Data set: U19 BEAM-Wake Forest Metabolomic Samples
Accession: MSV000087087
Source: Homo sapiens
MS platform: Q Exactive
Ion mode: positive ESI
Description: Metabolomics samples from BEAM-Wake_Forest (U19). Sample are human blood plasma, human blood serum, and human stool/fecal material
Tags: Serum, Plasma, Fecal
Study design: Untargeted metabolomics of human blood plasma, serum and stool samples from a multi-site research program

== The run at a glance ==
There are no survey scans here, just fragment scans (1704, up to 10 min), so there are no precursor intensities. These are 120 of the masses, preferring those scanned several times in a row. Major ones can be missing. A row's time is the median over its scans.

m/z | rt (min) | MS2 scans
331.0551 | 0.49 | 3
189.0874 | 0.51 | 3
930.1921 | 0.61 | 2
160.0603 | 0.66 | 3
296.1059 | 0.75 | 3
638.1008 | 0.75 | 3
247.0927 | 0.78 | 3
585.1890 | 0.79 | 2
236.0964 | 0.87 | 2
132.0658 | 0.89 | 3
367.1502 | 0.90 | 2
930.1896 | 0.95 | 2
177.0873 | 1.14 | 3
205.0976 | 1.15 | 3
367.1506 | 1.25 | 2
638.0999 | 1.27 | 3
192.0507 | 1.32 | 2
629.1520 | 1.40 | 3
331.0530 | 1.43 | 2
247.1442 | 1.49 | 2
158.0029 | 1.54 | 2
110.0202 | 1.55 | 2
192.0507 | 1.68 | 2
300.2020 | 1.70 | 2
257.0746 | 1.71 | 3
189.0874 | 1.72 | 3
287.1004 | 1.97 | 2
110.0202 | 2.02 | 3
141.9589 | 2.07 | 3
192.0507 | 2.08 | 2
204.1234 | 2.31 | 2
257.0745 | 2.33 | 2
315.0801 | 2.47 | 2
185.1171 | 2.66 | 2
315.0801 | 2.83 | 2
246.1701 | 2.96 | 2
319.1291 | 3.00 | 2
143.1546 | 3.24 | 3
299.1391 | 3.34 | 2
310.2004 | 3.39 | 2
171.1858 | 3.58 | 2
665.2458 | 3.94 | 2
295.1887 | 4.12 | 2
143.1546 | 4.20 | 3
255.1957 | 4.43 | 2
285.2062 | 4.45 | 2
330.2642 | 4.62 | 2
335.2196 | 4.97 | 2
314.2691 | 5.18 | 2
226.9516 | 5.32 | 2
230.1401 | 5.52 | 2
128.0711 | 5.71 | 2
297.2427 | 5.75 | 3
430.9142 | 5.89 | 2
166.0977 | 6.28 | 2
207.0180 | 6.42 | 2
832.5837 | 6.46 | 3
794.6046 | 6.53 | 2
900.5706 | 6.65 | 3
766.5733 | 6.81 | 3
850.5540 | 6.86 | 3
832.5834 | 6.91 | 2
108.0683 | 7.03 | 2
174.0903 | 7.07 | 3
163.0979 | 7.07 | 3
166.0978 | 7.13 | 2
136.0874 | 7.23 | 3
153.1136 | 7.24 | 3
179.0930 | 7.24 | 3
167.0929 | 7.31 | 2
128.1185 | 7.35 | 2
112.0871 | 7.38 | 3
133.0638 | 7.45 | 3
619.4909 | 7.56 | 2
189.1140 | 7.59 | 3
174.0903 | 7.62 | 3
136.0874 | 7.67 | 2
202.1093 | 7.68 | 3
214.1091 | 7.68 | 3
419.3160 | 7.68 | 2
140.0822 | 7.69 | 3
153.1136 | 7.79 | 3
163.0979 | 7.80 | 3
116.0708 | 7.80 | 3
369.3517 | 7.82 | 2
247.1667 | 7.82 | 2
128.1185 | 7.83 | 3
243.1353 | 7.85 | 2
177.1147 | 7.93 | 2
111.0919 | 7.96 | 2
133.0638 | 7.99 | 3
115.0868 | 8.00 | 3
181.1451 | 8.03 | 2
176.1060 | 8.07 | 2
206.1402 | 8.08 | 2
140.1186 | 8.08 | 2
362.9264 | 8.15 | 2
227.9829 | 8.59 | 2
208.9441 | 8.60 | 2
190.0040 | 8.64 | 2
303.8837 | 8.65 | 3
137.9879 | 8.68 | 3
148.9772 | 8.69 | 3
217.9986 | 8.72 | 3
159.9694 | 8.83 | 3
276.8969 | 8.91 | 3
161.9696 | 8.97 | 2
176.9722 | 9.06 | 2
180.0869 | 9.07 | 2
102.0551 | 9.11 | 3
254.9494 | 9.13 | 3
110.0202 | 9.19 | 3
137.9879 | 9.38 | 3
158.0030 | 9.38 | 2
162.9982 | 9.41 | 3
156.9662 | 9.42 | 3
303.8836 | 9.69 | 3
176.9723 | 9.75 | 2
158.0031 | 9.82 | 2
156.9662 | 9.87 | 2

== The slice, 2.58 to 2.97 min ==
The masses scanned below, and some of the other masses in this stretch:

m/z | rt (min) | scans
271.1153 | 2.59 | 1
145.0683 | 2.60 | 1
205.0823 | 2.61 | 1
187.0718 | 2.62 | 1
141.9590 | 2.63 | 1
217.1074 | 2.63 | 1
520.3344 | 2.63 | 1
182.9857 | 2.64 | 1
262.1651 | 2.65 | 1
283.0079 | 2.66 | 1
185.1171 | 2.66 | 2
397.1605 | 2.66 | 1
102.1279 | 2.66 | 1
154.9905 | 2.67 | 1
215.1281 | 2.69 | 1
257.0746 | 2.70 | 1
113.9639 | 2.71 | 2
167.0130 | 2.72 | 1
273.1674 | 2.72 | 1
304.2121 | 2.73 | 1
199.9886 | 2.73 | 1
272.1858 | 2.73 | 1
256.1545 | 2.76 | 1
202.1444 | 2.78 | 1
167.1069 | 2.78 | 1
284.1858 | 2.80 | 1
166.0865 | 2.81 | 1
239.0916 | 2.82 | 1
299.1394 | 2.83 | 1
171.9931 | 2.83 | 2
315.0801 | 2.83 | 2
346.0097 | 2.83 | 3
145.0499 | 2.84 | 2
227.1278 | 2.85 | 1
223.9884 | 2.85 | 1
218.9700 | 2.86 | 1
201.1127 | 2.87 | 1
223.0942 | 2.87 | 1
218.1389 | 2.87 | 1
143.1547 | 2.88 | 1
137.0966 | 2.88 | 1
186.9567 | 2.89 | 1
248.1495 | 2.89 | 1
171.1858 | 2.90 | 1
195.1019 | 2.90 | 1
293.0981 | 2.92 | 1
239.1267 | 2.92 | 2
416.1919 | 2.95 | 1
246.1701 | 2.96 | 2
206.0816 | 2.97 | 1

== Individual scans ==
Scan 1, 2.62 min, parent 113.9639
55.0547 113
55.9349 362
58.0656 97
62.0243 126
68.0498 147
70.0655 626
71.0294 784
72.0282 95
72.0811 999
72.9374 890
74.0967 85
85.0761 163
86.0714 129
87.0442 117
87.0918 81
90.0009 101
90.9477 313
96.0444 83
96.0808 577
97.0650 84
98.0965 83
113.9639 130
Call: Reads as iron adduct ion (FeC2H4NO+). A better scan would help confirm this. (p = 0.95)

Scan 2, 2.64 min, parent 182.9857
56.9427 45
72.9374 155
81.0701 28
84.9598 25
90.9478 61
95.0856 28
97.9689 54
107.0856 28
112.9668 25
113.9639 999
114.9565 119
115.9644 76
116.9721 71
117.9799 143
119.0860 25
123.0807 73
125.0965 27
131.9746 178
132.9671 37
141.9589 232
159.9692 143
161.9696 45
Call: Likely inorganic or metal-containing ion. (p = 0.80)

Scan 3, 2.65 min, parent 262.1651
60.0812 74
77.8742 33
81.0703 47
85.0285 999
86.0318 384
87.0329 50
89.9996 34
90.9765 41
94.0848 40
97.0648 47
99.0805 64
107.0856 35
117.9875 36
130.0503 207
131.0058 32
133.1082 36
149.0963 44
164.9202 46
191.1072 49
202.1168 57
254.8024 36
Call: Level 3: CAR 5:0;O | C12H23NO5 | [M+H]+.
Peaks:
  191.1072 = C12H15O2+
  149.0963 = C10H13O+
  130.0503 = C5H8NO3+
  99.0805 = C6H11O+
  97.0648 = C6H9O+
  85.0285 = C4H5O2+
  81.0703 = C6H9+
  60.0812 = C3H10N+

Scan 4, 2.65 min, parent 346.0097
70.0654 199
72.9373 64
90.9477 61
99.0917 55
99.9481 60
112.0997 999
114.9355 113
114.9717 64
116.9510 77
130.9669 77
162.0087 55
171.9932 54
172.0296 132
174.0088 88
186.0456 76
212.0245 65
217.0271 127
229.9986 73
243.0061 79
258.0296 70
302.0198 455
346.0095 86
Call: Reads as iron adduct ion (FeC10H14N2O8+). A better scan would help confirm this. (p = 0.70)

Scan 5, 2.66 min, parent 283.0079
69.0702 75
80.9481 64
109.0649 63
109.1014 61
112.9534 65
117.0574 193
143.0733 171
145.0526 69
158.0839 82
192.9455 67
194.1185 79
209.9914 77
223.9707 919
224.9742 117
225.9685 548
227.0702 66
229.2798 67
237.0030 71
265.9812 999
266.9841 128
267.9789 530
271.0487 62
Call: Ion C11H12BrN2O2+, likely [M+H]+ of C11H11BrN2O2; structure open. (p = 0.98).
Candidates for C11H11BrN2O2 [M+H]+, with the chance of each:
  2-amino-3-(6-bromo-1H-indol-3-yl)propanoic acid, NC(Cc1c[nH]c2cc(Br)ccc12)C(=O)O (28%)
  5-Bromo-tryptophan, NC(Cc1c[nH]c2ccc(Br)cc12)C(=O)O (23%)
  other (49%)
Peaks:
  265.9812 = C11H9BrNO2+ (NH3 lost)
  237.0030 = C10H10BrN2+ (CH2O2 lost)
  223.9707 = C9H7BrNO+ (C2H5NO lost)
  209.9914 = C9H9BrN+ (C2H3NO2 lost)
  143.0733 = C10H9N+•
  117.0574 = C8H7N+•
  109.0649 = C7H9O+
  69.0702 = C5H9+

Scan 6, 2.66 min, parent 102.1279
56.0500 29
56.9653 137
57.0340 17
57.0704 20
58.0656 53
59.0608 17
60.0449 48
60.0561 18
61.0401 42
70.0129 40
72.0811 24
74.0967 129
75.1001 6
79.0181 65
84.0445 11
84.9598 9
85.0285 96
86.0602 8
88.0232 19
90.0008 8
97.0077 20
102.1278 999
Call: Ion C6H16N+, likely [M+H]+ of C6H15N; structure open.

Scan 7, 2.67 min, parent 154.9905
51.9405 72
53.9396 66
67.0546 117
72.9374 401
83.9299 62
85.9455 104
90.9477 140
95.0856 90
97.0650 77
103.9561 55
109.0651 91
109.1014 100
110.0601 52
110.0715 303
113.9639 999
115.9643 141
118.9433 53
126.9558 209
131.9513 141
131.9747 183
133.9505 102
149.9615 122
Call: Likely inorganic or metal-containing ion. (p = 0.80)

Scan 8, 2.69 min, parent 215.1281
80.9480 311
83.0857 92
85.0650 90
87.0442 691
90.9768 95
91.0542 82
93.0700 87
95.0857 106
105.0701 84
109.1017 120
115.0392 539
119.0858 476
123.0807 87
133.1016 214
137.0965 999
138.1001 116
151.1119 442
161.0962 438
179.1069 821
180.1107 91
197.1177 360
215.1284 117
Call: The ion is C11H19O4+. (p = 0.99).
Peaks:
  215.1284 = precursor
  197.1177 = C11H17O3+ (H2O lost)
  179.1069 = C11H15O2+ (2 H2O lost)
  161.0962 = C11H13O+ (3 H2O lost)
  151.1119 = C10H15O+ (CH2O2 + H2O lost)
  137.0965 = C9H13O+ (C2H6O3 lost)
  133.1016 = C10H13+
  123.0807 = C8H11O+ (C3H8O3 lost)
  119.0858 = C9H11+
  115.0392 = C5H7O3+
  109.1017 = C8H13+
  105.0701 = C8H9+
  95.0857 = C7H11+
  93.0700 = C7H9+
  91.0542 = C7H7+
  87.0442 = C4H7O2+
  85.0650 = C5H9O+
  83.0857 = C6H11+

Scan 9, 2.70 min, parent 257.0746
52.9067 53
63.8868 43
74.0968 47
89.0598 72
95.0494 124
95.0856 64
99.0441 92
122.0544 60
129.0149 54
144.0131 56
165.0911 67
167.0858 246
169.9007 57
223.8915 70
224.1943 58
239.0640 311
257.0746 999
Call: Tentative composition C14H13N2OS+. A better scan would help confirm this.

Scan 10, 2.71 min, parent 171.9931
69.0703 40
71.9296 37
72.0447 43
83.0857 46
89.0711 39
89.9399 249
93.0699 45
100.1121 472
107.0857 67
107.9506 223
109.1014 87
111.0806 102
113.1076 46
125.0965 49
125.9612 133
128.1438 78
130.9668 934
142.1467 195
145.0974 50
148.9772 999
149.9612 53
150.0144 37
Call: Likely inorganic or metal-containing ion. (p = 0.80)

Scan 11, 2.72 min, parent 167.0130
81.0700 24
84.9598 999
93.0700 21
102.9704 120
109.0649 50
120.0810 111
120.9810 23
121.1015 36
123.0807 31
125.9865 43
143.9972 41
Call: Reads as calcium adduct ion (CaC5H7N2O2+). (p = 0.54)

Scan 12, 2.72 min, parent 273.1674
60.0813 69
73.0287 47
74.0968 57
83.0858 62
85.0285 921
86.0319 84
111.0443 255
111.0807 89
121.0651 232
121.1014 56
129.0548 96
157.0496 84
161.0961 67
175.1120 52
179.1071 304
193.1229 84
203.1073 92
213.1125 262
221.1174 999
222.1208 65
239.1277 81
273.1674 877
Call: The ion is C12H26NaO5+. Another ion of the same compound would help confirm this.

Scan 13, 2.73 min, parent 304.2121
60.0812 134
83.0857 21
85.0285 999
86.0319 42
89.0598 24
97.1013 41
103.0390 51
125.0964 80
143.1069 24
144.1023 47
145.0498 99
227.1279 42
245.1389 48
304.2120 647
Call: CAR 8:0;O, C15H29NO5, [M+H]+; acylcarnitine by its class-specific fragments.
Peaks:
  304.2120 = precursor
  245.1389 = C12H21O5+ (C3H9N lost)
  227.1279 = C12H19O4+
  145.0498 = C6H9O4+
  144.1023 = C7H14NO2+
  125.0964 = C8H13O+
  103.0390 = C4H7O3+
  97.1013 = C7H13+
  85.0285 = C4H5O2+
  60.0812 = C3H10N+

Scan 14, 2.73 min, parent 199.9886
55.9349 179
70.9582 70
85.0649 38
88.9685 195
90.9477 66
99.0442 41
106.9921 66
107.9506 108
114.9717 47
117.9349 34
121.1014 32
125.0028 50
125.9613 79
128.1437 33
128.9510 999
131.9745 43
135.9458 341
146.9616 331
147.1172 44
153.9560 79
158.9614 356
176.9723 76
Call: Likely inorganic or metal-containing ion. (p = 0.80)

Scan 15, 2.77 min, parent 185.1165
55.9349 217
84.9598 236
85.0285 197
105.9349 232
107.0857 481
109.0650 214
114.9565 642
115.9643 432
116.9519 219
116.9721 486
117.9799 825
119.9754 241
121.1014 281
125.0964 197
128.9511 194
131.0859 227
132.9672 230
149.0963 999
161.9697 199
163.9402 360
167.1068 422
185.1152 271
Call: Likely inorganic or metal-containing ion. (p = 0.80)

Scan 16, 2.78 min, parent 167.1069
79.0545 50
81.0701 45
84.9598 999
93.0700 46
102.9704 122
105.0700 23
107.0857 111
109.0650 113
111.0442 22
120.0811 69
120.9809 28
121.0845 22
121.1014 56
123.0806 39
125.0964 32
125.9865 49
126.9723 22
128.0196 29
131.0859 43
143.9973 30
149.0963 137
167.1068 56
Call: The ion is C10H15O2+. May be an in-source fragment. Some main peaks are unassigned, so the spectrum may be mixed.

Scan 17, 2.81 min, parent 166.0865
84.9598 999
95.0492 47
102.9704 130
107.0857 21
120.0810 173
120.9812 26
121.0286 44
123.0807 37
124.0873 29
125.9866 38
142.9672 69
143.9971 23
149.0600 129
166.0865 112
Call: The ion is C9H12NO2+. Some main peaks are unassigned, so the spectrum may be mixed.

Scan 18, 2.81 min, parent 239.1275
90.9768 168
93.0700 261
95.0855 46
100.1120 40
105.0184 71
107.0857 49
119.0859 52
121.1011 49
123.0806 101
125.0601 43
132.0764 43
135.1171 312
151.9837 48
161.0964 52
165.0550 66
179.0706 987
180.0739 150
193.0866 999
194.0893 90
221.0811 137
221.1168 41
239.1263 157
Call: Ion C13H19O4+, likely [M+H]+ of C13H18O4; structure open. (p = 0.87).
Peaks:
  239.1263 = precursor
  221.1168 = C13H17O3+ (H2O lost)
  193.0866 = C11H13O3+ (C2H6O lost)
  179.0706 = C10H11O3+ (C3H8O lost)
  165.0550 = C9H9O3+ (C4H10O lost)
  161.0964 = C11H13O+ (C2H6O3 lost)
  135.1171 = C10H15+
  125.0601 = C7H9O2+
  123.0806 = C8H11O+
  121.1011 = C9H13+
  119.0859 = C9H11+
  107.0857 = C8H11+
  105.0184 = C3H5O4+
  95.0855 = C7H11+
  93.0700 = C7H9+

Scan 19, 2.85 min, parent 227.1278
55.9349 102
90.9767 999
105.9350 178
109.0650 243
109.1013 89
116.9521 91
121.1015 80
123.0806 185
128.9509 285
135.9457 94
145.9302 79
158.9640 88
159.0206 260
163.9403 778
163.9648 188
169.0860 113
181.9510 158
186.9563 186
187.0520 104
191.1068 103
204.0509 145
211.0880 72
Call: Tentative composition C12H19O4+. Some main peaks are unassigned, so the spectrum may be mixed.

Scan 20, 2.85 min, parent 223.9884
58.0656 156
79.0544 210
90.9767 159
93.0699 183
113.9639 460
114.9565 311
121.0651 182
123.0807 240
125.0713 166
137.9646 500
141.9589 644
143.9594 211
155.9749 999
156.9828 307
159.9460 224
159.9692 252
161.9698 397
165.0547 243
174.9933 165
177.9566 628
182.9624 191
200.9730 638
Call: Likely inorganic or metal-containing ion. (p = 0.65)

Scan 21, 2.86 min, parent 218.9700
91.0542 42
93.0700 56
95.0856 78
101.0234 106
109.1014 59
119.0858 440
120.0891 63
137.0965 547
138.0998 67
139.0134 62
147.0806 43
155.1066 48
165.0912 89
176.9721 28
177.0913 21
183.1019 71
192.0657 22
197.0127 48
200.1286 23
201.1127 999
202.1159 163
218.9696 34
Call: Unassigned.

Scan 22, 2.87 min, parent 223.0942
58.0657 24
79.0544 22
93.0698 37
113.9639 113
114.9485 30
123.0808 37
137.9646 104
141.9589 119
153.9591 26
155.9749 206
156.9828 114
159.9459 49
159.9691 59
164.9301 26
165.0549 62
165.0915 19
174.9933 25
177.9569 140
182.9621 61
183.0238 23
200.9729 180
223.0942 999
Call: The ion is C10H16NaO4+. Another ion of the same compound would help confirm this.

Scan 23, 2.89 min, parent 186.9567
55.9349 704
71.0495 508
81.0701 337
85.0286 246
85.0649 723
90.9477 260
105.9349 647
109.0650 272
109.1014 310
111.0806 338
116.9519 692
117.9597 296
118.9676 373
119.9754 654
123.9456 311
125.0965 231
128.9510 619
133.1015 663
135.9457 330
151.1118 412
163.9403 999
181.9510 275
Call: Likely inorganic or metal-containing ion. A better scan would help confirm this. (p = 0.78)

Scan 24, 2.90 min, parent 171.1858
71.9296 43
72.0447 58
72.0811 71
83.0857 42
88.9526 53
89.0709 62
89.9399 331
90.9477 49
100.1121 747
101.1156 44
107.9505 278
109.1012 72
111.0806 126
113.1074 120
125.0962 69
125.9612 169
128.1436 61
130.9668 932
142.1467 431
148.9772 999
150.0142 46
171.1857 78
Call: The ion is C10H23N2+. A better scan would help confirm this. Some main peaks are unassigned, so the spectrum may be mixed.

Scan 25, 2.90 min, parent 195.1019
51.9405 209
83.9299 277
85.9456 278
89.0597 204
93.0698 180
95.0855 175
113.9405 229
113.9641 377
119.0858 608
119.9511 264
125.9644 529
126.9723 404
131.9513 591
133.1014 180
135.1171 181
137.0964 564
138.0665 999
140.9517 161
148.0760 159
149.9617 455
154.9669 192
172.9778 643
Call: The ion is C11H15O3+. A better scan would help confirm this.

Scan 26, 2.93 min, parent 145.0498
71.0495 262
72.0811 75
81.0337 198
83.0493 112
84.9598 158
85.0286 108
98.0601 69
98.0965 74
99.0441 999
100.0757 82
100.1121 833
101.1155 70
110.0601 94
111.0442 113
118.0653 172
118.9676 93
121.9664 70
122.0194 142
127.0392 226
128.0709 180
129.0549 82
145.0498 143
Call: The ion is C6H9O4+. (p = 1.00).
Peaks:
  145.0498 = precursor
  127.0392 = C6H7O3+ (H2O lost)
  99.0441 = C5H7O2+ (CH2O2 lost)
  85.0286 = C4H5O2+ (C2H4O2 lost)
  83.0493 = C5H7O+ (CH2O3 lost)
  81.0337 = C5H5O+ (CH2O2 + H2O lost)
  71.0495 = C4H7O+ (C2H2O3 lost)

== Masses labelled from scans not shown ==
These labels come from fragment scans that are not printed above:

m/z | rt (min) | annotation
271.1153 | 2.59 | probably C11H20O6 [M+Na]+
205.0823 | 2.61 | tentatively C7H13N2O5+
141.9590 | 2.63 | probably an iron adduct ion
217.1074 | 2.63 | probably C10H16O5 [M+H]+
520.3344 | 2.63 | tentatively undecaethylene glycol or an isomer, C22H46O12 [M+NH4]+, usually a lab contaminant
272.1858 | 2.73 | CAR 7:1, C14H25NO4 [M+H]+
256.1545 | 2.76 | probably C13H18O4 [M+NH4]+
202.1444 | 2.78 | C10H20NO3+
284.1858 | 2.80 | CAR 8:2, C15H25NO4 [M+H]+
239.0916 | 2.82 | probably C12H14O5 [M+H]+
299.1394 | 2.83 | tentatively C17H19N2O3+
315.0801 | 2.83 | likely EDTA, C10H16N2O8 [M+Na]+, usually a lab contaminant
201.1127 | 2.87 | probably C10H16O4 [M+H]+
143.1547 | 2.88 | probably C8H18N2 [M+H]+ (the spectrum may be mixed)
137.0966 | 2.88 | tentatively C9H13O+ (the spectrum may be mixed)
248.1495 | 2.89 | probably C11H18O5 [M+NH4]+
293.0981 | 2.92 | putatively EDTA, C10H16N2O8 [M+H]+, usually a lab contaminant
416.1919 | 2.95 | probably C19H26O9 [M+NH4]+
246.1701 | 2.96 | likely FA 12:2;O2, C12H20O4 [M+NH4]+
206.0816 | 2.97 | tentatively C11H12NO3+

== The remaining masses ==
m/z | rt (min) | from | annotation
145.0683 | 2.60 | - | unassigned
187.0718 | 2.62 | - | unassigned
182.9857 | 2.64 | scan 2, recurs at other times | probably an inorganic or metal-containing ion (perhaps background, or a peak's tail)
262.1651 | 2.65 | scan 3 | CAR 5:0;O, C12H23NO5 [M+H]+
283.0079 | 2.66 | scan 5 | probably C11H11BrN2O2 [M+H]+
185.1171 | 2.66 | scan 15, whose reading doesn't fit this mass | unassigned
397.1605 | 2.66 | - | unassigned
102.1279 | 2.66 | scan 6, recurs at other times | probably C6H15N [M+H]+ (perhaps background, or a peak's tail)
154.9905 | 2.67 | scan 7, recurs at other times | probably an inorganic or metal-containing ion (perhaps background, or a peak's tail)
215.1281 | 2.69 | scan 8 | C11H19O4+
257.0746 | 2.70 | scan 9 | tentatively C14H13N2OS+
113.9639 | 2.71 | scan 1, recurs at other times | probably an iron adduct ion (perhaps background, or a peak's tail)
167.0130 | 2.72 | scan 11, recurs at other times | probably a calcium adduct ion (perhaps background, or a peak's tail)
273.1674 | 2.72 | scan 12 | probably C12H26NaO5+
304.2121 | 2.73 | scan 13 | CAR 8:0;O, C15H29NO5 [M+H]+
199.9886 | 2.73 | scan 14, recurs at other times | probably an inorganic or metal-containing ion (perhaps background, or a peak's tail)
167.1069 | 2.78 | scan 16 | probably C10H15O2+ (the spectrum may be mixed)
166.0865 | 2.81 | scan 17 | probably C9H12NO2+ (the spectrum may be mixed)
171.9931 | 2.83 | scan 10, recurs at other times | probably an inorganic or metal-containing ion (perhaps background, or a peak's tail)
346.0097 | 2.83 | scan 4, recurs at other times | probably an iron adduct ion (perhaps background, or a peak's tail)
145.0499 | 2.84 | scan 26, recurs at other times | C6H9O4+ (perhaps background, or a peak's tail)
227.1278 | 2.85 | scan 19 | tentatively C12H19O4+ (the spectrum may be mixed)
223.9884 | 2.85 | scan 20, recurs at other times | probably an inorganic or metal-containing ion (perhaps background, or a peak's tail)
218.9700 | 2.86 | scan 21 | unassigned
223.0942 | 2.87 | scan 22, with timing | probably [M+Na]+ of the molecule that gives 201.1127 (C10H16O4)
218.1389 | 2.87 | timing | probably [M+NH4]+ of the molecule that gives 201.1127 (C10H16O4)
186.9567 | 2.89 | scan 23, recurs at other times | probably an inorganic or metal-containing ion (perhaps background, or a peak's tail)
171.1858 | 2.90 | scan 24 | probably C10H23N2+ (the spectrum may be mixed)
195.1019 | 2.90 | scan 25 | probably C11H15O3+
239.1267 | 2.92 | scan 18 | probably C13H18O4 [M+H]+

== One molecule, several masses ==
- At 2.87 min, 3 masses probably come from one molecule, C10H16O4: 201.1127 [M+H]+, 223.0942 [M+Na]+ and 218.1389 [M+NH4]+.